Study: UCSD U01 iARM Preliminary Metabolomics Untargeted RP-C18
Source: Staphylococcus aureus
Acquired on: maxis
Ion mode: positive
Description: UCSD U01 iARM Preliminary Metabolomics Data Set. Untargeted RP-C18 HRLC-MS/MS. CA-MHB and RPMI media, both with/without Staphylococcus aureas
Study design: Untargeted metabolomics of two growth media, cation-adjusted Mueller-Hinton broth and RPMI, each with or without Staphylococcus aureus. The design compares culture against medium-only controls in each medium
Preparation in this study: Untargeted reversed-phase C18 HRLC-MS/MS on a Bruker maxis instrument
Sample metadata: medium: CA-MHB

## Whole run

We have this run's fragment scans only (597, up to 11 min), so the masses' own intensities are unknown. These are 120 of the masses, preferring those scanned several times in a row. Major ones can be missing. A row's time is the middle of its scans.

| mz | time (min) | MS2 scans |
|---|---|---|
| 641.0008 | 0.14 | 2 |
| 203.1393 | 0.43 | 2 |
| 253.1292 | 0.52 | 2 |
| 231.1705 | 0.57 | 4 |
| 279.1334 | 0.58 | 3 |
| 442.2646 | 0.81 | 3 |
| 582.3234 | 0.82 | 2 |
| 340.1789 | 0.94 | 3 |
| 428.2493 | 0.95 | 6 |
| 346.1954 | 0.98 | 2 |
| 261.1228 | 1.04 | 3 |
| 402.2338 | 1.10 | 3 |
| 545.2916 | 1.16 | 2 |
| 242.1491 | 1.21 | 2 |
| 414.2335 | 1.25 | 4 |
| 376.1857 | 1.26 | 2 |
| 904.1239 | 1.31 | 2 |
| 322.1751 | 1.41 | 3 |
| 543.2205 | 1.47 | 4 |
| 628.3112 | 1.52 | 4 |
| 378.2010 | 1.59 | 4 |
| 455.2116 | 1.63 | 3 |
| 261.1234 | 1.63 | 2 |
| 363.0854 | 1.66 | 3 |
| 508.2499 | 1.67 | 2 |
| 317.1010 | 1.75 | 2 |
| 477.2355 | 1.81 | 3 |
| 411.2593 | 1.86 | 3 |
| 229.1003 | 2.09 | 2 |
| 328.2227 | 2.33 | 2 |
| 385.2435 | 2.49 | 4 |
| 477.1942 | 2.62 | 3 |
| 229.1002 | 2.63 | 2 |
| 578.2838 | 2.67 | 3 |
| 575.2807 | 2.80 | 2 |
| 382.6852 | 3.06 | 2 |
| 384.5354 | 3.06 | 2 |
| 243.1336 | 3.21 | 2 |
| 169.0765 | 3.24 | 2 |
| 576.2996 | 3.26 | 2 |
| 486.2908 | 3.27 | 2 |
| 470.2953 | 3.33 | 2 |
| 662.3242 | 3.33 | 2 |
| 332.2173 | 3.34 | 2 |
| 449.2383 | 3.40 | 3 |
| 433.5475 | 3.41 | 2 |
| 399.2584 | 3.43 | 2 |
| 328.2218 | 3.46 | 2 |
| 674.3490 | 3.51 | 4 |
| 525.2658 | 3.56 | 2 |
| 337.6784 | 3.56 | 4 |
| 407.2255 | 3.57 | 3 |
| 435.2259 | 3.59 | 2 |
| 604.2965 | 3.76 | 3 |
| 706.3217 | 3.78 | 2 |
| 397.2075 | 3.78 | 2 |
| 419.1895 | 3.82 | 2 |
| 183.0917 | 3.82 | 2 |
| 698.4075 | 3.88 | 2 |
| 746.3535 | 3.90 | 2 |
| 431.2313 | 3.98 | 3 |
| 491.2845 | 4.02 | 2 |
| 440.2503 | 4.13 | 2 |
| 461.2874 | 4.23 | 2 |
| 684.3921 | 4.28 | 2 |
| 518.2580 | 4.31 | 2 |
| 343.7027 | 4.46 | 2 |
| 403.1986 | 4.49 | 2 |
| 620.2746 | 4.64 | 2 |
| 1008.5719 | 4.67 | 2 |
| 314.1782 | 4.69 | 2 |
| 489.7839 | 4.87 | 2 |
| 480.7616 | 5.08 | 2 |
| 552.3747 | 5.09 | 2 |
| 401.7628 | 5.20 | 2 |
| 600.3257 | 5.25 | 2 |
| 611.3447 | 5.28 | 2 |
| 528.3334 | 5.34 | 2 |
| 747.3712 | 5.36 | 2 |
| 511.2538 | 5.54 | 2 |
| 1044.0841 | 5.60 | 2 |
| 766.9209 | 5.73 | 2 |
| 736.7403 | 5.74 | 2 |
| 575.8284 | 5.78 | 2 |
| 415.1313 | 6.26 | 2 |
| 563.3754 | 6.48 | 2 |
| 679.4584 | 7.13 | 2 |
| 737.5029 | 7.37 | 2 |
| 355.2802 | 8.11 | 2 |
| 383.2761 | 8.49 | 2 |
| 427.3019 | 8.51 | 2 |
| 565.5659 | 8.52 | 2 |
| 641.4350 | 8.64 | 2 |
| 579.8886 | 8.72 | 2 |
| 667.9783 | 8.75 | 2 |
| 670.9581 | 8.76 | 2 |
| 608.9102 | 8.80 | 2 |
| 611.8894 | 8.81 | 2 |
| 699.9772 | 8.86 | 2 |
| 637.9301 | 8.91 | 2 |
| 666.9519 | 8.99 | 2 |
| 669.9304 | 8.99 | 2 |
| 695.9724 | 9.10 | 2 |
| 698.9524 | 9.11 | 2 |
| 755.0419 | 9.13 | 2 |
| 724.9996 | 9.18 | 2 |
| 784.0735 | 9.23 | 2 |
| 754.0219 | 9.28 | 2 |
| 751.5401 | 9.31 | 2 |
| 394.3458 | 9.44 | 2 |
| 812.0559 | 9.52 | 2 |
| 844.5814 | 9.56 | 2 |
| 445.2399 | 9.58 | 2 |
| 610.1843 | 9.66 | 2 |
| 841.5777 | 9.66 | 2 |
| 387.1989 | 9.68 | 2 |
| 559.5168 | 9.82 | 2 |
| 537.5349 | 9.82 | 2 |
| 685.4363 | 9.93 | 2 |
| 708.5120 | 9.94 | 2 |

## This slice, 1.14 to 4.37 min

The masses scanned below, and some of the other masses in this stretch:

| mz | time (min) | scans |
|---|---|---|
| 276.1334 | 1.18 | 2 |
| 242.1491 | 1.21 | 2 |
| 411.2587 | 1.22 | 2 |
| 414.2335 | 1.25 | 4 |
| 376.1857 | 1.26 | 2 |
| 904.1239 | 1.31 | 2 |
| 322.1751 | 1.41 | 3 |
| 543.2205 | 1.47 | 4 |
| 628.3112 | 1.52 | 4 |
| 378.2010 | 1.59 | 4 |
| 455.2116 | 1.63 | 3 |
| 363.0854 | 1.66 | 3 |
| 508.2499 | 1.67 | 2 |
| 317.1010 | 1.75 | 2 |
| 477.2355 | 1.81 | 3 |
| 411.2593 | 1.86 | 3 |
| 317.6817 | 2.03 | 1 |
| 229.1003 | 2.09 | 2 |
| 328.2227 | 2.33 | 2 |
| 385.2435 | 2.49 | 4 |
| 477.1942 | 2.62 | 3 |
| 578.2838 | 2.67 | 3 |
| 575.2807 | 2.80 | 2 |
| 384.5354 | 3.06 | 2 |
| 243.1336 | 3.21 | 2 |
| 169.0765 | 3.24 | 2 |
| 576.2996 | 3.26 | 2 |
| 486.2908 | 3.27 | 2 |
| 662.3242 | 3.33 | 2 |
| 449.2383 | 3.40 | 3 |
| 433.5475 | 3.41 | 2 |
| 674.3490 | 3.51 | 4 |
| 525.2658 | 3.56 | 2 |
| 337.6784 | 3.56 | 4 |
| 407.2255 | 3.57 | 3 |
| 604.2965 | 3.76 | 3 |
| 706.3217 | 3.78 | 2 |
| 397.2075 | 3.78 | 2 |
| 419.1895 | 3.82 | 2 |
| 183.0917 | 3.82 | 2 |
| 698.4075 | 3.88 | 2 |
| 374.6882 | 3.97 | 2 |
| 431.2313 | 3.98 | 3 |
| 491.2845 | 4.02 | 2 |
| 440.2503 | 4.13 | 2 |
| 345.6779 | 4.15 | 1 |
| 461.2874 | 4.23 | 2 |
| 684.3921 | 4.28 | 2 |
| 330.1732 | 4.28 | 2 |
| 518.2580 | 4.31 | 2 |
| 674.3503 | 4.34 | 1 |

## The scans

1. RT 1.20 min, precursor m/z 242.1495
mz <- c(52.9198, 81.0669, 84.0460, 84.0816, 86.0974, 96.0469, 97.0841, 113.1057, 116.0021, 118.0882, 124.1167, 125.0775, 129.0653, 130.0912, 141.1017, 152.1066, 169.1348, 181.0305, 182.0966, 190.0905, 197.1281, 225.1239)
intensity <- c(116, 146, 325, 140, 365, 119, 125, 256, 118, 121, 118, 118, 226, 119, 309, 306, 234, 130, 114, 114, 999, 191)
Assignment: Ion formula probably C11H20N3O3+.
Possible structures for C11H19N3O3 [M+H]+ (probability):
  CC(C)CC1NC(=O)C(CCC(N)=O)NC1=O: 0.38
  other: 0.62
Annotated peaks:
  84.0460 C4H6NO+ (C7H14N2O2 lost)
  84.0816 C5H10N+ (C6H10N2O3 lost)
  86.0974 C5H12N+ (C6H8N2O3 lost)
  118.0882 C5H12NO2+ (C6H8N2O lost)
  129.0653 C5H9N2O2+ (C6H11NO lost)
  141.1017 C7H13N2O+ (C4H7NO2 lost)
  152.1066 C9H14NO+ (C2H6N2O2 lost)
  169.1348 C9H17N2O+ (C2H3NO2 lost)
  197.1281 C10H17N2O2+ (CH3NO lost)
  225.1239 C11H17N2O3+ (NH3 lost)

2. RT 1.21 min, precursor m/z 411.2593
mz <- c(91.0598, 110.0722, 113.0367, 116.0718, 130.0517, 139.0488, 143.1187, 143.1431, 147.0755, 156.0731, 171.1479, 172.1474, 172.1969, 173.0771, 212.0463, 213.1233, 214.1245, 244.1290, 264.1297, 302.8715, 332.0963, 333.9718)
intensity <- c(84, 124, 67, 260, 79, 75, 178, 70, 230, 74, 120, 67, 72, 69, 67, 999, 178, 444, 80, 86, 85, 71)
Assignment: [M+H]+ of C20H34N4O5; a weak lead is CC(C)C(N)C(=O)NC(C(=O)N1CCCC1C(=O)N1CCCC1C(=O)O)C(C)C or something close to it. Likely class: Polypeptides. This scan alone may not settle the call.
Annotated peaks:
  110.0722 C5H8N3+
  113.0367 C4H5N2O2+
  116.0718 C5H10NO2+
  130.0517 C5H8NO3+
  143.1187 C7H15N2O+
  143.1431 C9H19O+
  147.0755 C5H11N2O3+
  171.1479 C9H19N2O+
  212.0463 C11H6N3O2+
  213.1233 C10H17N2O3+ (C10H18N2O2 lost)
  244.1290 C10H18N3O4+ (C10H17NO lost)

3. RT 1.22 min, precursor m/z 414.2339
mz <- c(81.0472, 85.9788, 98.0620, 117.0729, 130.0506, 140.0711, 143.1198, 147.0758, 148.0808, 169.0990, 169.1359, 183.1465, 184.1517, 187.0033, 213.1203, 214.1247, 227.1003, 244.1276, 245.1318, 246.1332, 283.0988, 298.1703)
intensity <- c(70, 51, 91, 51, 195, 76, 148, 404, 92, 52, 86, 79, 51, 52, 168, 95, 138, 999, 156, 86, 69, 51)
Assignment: Likely formula C18H31N5O6 ([M+H]+, ion C18H32N5O6+). Likely class: Polypeptides. This scan alone may not settle the call.
Possible structures for C18H31N5O6 [M+H]+ (probability):
  CCC(C)C(NC(=O)CN)C(=O)N1CCCC1C(=O)NC(CCC(N)=O)C(=O)O (in silico): 0.10
  CC(C)CC(NC(=O)CN)C(=O)N1CCCC1C(=O)NC(CCC(N)=O)C(=O)O (in silico): 0.09
  other: 0.81
Annotated peaks:
  98.0620 C5H8NO+
  130.0506 C5H8NO3+
  140.0711 C7H10NO2+
  143.1198 C7H15N2O+
  169.0990 C8H13N2O2+
  169.1359 C9H17N2O+
  213.1203 C5H17N4O5+
  214.1247 C14H16NO+
  227.1003 C5H15N4O6+ (C13H17N lost)

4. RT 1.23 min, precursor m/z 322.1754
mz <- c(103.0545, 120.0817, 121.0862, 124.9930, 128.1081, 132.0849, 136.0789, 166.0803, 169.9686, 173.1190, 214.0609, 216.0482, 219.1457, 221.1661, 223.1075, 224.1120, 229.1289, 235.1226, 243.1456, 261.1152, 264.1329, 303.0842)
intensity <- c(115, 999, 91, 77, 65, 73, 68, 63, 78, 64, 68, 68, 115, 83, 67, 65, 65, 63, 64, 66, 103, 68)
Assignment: Ion formula probably C16H24N3O4+.
Possible structures for C16H23N3O4 [M+H]+ (probability):
  Phe-Val-Gly, CC(C)C(NC(=O)C(N)Cc1ccccc1)C(=O)NCC(=O)O: 0.06
  Phe-Gly-Val, CC(C)C(NC(=O)CNC(=O)C(N)Cc1ccccc1)C(=O)O: 0.04
  Val-Phe-Gly, CC(C)C(N)C(=O)NC(Cc1ccccc1)C(=O)NCC(=O)O: 0.03
  other: 0.87
Annotated peaks:
  103.0545 C8H7+
  120.0817 C8H10N+
  128.1081 C7H14NO+ (C9H10N2O3 lost)
  173.1190 C9H17O3+ (C7H7N3O lost)
  221.1661 C13H21N2O+ (C3H3NO3 lost)
  223.1075 C11H15N2O3+ (C5H9NO lost)
  261.1152 C15H17O4+ (CH7N3 lost)
  264.1329 C13H18N3O3+ (C3H6O lost)

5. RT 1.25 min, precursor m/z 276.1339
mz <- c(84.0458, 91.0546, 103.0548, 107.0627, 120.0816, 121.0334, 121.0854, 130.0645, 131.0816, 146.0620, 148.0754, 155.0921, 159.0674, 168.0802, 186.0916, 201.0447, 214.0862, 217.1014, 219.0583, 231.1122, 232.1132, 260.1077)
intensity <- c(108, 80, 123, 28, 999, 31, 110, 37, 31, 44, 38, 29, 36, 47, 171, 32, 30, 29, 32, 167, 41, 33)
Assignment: [M+H]+ of C14H17N3O3; a weak lead is Cyclo(S-Phe-S-Gln), NC(=O)CCC1NC(=O)C(Cc2ccccc2)NC1=O or something close to it. Likely class: Carboxylic acids and derivatives.
Annotated peaks:
  84.0458 C4H6NO+ (C10H12N2O2 lost)
  91.0546 C7H7+ (C7H11N3O3 lost)
  103.0548 C8H7+ (C6H11N3O3 lost)
  120.0816 C8H10N+ (C6H8N2O3 lost)
  146.0620 C9H8NO+ (C5H10N2O2 lost)
  168.0802 C12H10N+ (C2H8N2O3 lost)
  186.0916 C12H12NO+ (C2H6N2O2 lost)
  231.1122 C13H15N2O2+ (CH3NO lost)

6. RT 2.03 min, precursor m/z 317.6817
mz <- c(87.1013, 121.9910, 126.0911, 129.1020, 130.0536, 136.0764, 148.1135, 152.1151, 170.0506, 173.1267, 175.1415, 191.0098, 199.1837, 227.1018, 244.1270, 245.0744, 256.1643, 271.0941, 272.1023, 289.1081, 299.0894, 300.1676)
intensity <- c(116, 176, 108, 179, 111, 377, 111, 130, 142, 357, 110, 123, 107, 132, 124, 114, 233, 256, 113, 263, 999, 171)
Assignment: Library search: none. No confident formula.

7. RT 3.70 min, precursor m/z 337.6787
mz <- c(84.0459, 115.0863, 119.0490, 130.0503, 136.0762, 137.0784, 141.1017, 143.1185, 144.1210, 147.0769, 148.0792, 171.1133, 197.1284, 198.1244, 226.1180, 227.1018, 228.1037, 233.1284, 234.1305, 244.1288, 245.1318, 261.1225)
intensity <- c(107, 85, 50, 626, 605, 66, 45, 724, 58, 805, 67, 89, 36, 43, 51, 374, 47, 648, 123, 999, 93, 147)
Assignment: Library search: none. No confident formula. Low-mass fragments fit 115.0863 C5H11N2O+, 84.0459 C4H6NO+.

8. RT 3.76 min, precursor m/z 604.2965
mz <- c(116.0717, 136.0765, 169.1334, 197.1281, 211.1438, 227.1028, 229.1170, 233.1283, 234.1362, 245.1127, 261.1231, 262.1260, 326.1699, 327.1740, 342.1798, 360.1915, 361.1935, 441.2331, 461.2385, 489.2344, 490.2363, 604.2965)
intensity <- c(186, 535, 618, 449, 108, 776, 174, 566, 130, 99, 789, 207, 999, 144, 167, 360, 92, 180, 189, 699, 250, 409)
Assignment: [M+H]+ of C29H41N5O9; probably beta-casochemotide-1, CC(C)C(NC(=O)C1CCCN1C(=O)C(N)Cc1ccc(O)cc1)C(=O)NC(CCC(=O)O)C(=O)N1CCCC1C(=O)O or a near isomer.
Annotated peaks:
  116.0717 C5H10NO2+
  136.0765 C8H10NO+
  169.1334 C9H17N2O+
  197.1281 C10H17N2O2+
  211.1438 C11H19N2O2+
  227.1028 C10H15N2O4+
  233.1283 C13H17N2O2+
  461.2385 C23H33N4O6+ (C6H9NO3 lost)
  489.2344 C24H33N4O7+ (C5H9NO2 lost)
  604.2965 C29H42N5O9+ precursor

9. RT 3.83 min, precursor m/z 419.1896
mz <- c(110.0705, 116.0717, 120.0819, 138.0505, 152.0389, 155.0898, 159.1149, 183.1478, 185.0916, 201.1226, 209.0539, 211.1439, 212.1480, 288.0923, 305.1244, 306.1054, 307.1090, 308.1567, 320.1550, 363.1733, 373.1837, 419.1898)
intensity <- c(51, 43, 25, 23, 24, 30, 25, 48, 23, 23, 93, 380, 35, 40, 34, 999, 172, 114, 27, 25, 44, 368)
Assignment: Likely formula C18H28N4O6 ([M+Na]+, ion C18H28N4NaO6+).
Possible structures for C18H28N4O6 [M+Na]+ (probability):
  CCC(C)C(NC(=O)C1CCCN1C(=O)CNC(=O)C1CCC(=O)N1)C(=O)O (in silico): 0.15
  CC(C)CC(NC(=O)C1CCCN1C(=O)CNC(=O)C1CCC(=O)N1)C(=O)O (in silico): 0.05
  other: 0.80
Annotated peaks:
  116.0717 C5H10NO2+
  306.1054 C12H17N3NaO5+ (C6H11NO lost)
  308.1567 C13H23N3NaO4+ (C5H5NO2 lost)
  373.1837 C17H26N4NaO4+ (CH2O2 lost)
  419.1898 C18H28N4NaO6+ precursor

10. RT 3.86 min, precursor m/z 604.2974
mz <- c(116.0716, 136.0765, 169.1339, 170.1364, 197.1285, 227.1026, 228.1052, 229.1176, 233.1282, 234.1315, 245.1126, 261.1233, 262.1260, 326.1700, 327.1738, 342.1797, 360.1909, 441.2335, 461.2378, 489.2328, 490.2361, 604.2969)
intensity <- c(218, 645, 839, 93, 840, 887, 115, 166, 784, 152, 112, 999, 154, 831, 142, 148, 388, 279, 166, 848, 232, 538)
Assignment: [M+H]+ of C29H41N5O9; probably beta-casochemotide-1, CC(C)C(NC(=O)C1CCCN1C(=O)C(N)Cc1ccc(O)cc1)C(=O)NC(CCC(=O)O)C(=O)N1CCCC1C(=O)O or a near isomer. Likely class: Polypeptides.
Annotated peaks:
  116.0716 C5H10NO2+
  136.0765 C8H10NO+
  169.1339 C9H17N2O+
  197.1285 C10H17N2O2+
  227.1026 C10H15N2O4+
  233.1282 C13H17N2O2+
  461.2378 C23H33N4O6+ (C6H9NO3 lost)
  489.2328 C24H33N4O7+ (C5H9NO2 lost)
  604.2969 C29H42N5O9+ precursor

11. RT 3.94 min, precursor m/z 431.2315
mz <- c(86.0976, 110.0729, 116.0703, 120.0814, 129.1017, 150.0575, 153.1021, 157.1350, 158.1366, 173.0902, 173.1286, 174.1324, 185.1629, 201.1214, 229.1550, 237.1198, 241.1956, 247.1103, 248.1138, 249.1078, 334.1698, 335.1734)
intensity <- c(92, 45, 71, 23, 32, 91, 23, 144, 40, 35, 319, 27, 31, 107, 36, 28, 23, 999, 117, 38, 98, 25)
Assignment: [M+H]+ of C19H34N4O5S; a weak lead is CSCCC(NC(=O)C1CCCN1C(=O)C(CC(C)C)NC(=O)C(C)N)C(=O)O or something close to it. Likely class: Polypeptides.
Annotated peaks:
  86.0976 C5H12N+
  116.0703 C5H10NO2+
  157.1350 C8H17N2O+
  173.1286 C8H17N2O2+
  247.1103 C10H19N2O3S+ (C9H16N2O2 lost)
  334.1698 C15H28NO5S+ (C4H7N3 lost)

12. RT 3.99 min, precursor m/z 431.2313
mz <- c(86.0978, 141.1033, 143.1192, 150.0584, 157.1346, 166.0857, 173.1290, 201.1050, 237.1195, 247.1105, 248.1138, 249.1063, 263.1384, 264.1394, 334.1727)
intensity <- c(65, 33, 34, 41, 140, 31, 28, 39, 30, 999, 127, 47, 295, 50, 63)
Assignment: [M+H]+ of C19H34N4O5S; a weak lead is CSCCC(NC(=O)C1CCCN1C(=O)C(CC(C)C)NC(=O)C(C)N)C(=O)O or something close to it.
Annotated peaks:
  86.0978 C5H12N+
  150.0584 C5H12NO2S+
  157.1346 C8H17N2O+
  247.1105 C10H19N2O3S+ (C9H16N2O2 lost)

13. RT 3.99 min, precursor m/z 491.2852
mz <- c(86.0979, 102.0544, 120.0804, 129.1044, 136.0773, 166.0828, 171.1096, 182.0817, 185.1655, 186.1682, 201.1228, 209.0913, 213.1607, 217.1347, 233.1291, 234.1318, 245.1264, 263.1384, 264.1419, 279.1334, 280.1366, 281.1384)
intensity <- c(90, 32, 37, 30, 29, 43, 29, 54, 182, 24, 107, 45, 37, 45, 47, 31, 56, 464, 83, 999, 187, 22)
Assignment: Ion formula probably C25H39N4O6+.
Annotated peaks:
  86.0979 C5H12N+
  166.0828 C4H12N3O4+
  182.0817 C9H12NO3+
  185.1655 C10H21N2O+
  201.1228 C9H17N2O3+
  209.0913 C10H13N2O3+
  217.1347 C13H17N2O+
  233.1291 C13H17N2O2+
  245.1264 C9H17N4O4+

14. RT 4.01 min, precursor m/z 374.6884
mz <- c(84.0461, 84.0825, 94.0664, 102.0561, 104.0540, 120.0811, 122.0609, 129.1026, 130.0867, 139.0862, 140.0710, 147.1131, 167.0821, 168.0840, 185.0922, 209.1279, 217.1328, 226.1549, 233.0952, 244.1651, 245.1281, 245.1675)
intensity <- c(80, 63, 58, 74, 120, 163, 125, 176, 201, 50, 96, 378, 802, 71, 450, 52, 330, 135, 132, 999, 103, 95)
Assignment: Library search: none. No confident formula. Low-mass fragments fit 102.0561 C4H8NO2+, 94.0664 C6H8N+, 84.0825 C5H10N+, 84.0461 C4H6NO+.

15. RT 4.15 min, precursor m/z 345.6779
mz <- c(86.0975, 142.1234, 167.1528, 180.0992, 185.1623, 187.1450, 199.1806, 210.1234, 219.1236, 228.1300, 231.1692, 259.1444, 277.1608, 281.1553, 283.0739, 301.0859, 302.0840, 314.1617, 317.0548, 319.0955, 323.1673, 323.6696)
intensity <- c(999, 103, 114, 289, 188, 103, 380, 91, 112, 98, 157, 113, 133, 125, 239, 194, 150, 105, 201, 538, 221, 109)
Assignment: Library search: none. No confident formula. Low-mass fragments fit 86.0975 C5H12N+.

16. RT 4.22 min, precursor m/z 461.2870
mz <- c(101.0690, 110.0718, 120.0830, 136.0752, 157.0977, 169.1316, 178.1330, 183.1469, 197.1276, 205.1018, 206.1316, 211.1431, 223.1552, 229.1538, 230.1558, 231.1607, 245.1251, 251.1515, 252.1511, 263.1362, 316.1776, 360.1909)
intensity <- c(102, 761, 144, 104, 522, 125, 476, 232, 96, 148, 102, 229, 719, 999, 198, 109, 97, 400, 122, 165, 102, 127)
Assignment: Ion formula probably C23H37N6O4+.
Annotated peaks:
  110.0718 C5H8N3+
  120.0830 C8H10N+
  136.0752 C8H10NO+
  157.0977 C7H13N2O2+
  178.1330 C10H16N3+
  205.1018 C16H13+
  223.1552 C11H19N4O+
  229.1538 C11H21N2O3+
  245.1251 C9H17N4O4+
  251.1515 C12H19N4O2+
  252.1511 C16H18N3+
  316.1776 C16H22N5O2+ (C7H15NO2 lost)
  360.1909 C19H26N3O4+ (C4H11N3 lost)

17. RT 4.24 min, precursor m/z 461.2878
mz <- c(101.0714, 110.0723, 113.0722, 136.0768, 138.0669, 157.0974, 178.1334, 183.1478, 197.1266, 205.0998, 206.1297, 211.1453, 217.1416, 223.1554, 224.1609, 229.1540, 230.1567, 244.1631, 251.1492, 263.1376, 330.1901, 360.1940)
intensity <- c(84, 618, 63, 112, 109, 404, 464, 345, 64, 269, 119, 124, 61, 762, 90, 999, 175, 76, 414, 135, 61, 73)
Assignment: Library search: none. No confident formula. Low-mass fragments fit 113.0722 C5H9N2O+, 101.0714 C4H9N2O+.

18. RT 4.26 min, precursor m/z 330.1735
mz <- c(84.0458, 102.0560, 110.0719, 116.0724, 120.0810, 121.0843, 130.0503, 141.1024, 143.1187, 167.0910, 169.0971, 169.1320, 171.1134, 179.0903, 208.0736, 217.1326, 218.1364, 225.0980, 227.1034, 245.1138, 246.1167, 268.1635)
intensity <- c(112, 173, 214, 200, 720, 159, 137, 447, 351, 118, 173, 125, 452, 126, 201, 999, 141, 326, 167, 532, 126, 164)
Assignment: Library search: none. No confident formula. Low-mass fragments fit 116.0724 C5H10NO2+, 102.0560 C4H8NO2+, 84.0458 C4H6NO+.

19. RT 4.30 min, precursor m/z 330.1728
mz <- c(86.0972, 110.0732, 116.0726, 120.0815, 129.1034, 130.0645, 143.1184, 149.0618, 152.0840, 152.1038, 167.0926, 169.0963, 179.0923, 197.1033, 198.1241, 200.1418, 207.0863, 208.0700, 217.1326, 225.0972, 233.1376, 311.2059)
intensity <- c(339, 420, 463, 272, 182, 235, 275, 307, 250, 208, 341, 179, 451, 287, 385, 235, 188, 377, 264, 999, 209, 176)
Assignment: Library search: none. No confident formula. Low-mass fragments fit 116.0726 C5H10NO2+, 86.0972 C5H12N+.

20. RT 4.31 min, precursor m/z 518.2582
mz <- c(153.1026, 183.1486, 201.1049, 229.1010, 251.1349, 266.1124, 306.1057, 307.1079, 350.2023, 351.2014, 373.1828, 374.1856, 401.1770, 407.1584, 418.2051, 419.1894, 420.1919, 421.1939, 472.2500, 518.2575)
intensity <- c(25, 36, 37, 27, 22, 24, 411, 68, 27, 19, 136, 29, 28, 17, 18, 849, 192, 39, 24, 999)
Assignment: Likely formula C23H37N5O7 ([M+Na]+, ion C23H37N5NaO7+).
Annotated peaks:
  201.1049 C12H13N2O+
  518.2575 C23H37N5NaO7+ precursor

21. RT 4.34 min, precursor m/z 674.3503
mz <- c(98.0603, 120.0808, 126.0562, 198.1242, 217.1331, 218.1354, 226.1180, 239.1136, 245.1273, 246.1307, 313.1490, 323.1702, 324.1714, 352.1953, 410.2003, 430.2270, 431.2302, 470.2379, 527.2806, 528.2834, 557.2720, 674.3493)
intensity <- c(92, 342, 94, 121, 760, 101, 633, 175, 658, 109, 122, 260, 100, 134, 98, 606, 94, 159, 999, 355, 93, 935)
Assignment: [M+H]+ of C32H47N7O9; probably CC(C)C(NC(=O)C(CO)NC(=O)C(CCC(N)=O)NC(=O)C1CCCN1C(=O)C1CCCN1C(=O)C(N)Cc1ccccc1)C(=O)O or a near isomer. Likely class: Polypeptides.
Annotated peaks:
  98.0603 C5H8NO+
  120.0808 C8H10N+
  126.0562 C6H8NO2+
  198.1242 C9H16N3O2+
  217.1331 C13H17N2O+
  674.3493 C32H48N7O9+ precursor

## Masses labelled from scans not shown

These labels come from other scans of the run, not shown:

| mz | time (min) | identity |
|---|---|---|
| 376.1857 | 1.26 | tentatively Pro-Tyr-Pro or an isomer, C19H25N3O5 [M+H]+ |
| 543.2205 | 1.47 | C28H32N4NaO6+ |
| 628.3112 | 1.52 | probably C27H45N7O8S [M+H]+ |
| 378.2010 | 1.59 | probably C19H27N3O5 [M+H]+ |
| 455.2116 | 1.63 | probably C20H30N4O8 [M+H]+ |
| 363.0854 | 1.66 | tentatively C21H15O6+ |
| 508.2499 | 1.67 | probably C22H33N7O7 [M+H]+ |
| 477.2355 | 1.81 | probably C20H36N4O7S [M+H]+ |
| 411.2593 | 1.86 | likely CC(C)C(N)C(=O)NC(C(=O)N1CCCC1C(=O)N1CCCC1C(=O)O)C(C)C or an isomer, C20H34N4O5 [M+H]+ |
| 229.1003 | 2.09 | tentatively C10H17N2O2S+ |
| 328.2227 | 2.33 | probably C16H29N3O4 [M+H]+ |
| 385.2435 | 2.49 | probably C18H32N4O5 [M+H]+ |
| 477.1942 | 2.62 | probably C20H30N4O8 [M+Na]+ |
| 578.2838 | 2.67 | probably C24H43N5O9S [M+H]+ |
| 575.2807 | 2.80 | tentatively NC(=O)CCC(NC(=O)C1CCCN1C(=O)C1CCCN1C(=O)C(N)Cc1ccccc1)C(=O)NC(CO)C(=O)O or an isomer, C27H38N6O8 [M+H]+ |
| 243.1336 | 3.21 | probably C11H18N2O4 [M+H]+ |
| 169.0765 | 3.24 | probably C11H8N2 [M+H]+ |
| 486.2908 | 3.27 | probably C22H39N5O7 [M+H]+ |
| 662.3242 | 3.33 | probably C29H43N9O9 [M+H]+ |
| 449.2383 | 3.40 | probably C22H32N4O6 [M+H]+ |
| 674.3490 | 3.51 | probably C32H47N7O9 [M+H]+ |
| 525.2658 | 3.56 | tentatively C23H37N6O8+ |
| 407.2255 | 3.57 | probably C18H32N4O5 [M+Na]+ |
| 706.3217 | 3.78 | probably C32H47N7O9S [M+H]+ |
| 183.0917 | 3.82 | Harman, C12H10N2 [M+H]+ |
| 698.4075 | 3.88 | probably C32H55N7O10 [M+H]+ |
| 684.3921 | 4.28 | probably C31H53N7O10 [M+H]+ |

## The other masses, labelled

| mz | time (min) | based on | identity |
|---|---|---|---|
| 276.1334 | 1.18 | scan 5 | tentatively Cyclo(S-Phe-S-Gln) or an isomer, C14H17N3O3 [M+H]+ |
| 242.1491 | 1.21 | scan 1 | tentatively C11H20N3O3+ |
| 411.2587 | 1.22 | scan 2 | tentatively CC(C)C(N)C(=O)NC(C(=O)N1CCCC1C(=O)N1CCCC1C(=O)O)C(C)C or an isomer, C20H34N4O5 [M+H]+ |
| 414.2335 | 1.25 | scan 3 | probably C18H31N5O6 [M+H]+ |
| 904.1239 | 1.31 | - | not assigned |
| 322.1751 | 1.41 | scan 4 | tentatively C16H24N3O4+ |
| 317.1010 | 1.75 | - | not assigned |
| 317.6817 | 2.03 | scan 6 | not assigned |
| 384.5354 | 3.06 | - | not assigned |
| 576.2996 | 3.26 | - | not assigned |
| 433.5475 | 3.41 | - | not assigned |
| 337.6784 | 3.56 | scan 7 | not assigned |
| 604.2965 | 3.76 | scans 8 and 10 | likely beta-casochemotide-1 or an isomer, C29H41N5O9 [M+H]+ |
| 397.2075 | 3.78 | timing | probably [M+H]+ of the molecule that gives 419.1895 (C18H28N4O6) |
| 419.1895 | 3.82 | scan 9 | probably C18H28N4O6 [M+Na]+ |
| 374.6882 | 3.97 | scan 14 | not assigned |
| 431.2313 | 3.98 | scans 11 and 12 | tentatively CSCCC(NC(=O)C1CCCN1C(=O)C(CC(C)C)NC(=O)C(C)N)C(=O)O or an isomer, C19H34N4O5S [M+H]+ |
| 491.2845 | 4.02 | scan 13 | tentatively C25H39N4O6+ |
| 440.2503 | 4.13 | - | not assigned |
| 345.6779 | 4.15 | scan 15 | not assigned |
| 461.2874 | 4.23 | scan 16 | tentatively C23H37N6O4+ |
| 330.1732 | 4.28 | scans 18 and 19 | not assigned |
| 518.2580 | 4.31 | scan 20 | probably C23H37N5O7 [M+Na]+ |
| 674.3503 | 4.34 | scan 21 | likely CC(C)C(NC(=O)C(CO)NC(=O)C(CCC(N)=O)NC(=O)C1CCCN1C(=O)C1CCCN1C(=O)C(N)Cc1ccccc1)C(=O)O or an isomer, C32H47N7O9 [M+H]+ |

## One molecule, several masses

- At 3.82 min, 2 masses probably come from one molecule, C18H28N4O6: 419.1895 [M+Na]+ and 397.2075 [M+H]+.